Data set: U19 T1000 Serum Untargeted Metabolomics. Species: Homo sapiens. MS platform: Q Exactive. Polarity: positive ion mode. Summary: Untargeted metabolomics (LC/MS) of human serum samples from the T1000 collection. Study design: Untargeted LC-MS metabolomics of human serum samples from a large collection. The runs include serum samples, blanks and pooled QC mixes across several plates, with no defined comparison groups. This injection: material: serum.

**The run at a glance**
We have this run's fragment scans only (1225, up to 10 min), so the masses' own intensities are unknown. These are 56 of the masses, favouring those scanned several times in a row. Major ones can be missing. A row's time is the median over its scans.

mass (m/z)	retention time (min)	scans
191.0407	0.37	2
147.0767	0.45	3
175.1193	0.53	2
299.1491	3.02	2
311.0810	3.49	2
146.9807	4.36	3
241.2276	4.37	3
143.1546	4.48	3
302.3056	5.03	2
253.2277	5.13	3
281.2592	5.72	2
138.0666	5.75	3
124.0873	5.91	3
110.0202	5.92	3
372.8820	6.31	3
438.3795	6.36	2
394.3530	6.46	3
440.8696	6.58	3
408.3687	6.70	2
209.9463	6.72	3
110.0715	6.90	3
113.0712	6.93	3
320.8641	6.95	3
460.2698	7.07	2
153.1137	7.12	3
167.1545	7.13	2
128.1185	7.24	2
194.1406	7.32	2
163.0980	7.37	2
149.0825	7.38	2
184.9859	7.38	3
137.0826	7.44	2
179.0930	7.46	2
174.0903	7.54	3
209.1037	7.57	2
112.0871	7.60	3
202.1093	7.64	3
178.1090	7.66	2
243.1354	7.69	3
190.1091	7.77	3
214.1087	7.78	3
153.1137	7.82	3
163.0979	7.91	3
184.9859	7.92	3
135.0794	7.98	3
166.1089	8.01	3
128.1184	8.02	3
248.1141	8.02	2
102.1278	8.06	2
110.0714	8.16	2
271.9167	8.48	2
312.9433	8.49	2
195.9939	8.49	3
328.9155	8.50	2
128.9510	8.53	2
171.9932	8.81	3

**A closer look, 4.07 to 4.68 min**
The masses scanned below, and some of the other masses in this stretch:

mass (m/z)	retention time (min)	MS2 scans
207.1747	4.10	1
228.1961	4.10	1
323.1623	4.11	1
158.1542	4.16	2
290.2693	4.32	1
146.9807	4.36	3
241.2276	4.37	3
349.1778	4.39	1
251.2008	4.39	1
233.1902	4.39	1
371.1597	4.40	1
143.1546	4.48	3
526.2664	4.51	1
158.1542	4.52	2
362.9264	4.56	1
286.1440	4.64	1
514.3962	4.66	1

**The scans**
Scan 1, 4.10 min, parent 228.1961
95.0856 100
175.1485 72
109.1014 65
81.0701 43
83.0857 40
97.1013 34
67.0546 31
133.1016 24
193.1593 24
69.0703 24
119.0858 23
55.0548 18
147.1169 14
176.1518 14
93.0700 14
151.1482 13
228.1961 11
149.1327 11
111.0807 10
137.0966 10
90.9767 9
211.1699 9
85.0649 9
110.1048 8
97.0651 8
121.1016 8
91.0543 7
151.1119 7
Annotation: Ion formula C13H26NO2+; adduct and structure open. Confidence 1.00. Likely class: Fatty Acyls.

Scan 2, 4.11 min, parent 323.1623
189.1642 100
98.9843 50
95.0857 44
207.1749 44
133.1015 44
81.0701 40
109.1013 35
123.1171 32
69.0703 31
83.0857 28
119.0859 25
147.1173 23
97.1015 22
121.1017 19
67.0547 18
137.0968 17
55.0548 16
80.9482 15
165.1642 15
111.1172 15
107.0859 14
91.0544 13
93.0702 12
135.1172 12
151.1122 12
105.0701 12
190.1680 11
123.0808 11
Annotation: Fragments with one fitting formula: 133.1015 C10H13+, 123.1171 C9H15+, 109.1013 C8H13+, 95.0857 C7H11+, 81.0701 C6H9+. Formula candidates: C19H24NaO3+, score 0.13.

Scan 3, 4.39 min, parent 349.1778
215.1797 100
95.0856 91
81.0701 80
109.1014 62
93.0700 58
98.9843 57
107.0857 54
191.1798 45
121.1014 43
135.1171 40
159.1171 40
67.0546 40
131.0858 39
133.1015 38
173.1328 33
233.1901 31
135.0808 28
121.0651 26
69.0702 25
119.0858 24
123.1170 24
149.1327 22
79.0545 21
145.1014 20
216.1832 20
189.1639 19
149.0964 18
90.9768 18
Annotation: Tentative composition C18H30KO4+. Confidence 0.82.

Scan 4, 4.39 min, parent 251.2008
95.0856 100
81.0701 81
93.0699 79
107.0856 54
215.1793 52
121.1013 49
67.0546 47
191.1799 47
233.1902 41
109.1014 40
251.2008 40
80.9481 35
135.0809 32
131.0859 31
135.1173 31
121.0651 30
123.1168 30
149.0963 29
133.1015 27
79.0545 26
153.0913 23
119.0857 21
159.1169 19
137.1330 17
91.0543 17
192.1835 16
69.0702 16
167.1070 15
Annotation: Ion formula C16H27O2+; adduct and structure open. Confidence 1.00.

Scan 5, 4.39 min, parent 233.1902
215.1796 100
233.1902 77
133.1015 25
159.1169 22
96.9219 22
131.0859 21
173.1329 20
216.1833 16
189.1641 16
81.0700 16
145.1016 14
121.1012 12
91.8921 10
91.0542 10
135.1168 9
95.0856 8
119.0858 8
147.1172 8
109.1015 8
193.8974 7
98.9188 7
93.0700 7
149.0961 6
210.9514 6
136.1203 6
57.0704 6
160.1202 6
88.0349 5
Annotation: Ion formula C16H25O+; adduct and structure open. Confidence 1.00.

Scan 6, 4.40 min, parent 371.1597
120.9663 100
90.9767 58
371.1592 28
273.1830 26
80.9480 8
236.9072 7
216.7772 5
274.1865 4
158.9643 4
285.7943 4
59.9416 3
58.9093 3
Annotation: Tentative composition C18H29KNaO4+. This ion alone may not settle the call. Some main peaks are unassigned, so the spectrum may be mixed.

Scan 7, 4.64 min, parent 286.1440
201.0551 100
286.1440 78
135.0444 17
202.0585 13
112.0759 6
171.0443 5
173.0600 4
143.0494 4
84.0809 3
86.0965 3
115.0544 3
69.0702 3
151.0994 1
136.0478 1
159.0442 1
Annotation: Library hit: Piperine; C17H19NO3; [M+H]+; O=C(C=CC=Cc1ccc2c(c1)OCO2)N1CCCCC1.

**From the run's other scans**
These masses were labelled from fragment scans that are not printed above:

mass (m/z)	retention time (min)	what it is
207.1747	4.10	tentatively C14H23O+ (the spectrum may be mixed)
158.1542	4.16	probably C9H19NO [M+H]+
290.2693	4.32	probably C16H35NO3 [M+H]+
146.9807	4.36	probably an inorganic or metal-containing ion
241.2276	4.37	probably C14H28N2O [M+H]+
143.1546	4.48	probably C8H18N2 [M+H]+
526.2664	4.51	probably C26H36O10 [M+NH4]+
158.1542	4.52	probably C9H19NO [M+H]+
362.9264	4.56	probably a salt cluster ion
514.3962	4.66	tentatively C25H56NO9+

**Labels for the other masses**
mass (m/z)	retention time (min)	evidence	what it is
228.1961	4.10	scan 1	C13H26NO2+
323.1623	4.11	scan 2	no label
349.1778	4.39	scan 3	tentatively C18H30KO4+
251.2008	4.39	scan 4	C16H27O2+
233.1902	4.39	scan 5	C16H25O+
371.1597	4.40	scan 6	tentatively C18H29KNaO4+ (the spectrum may be mixed)
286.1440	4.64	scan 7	putatively Piperine, C17H19NO3 [M+H]+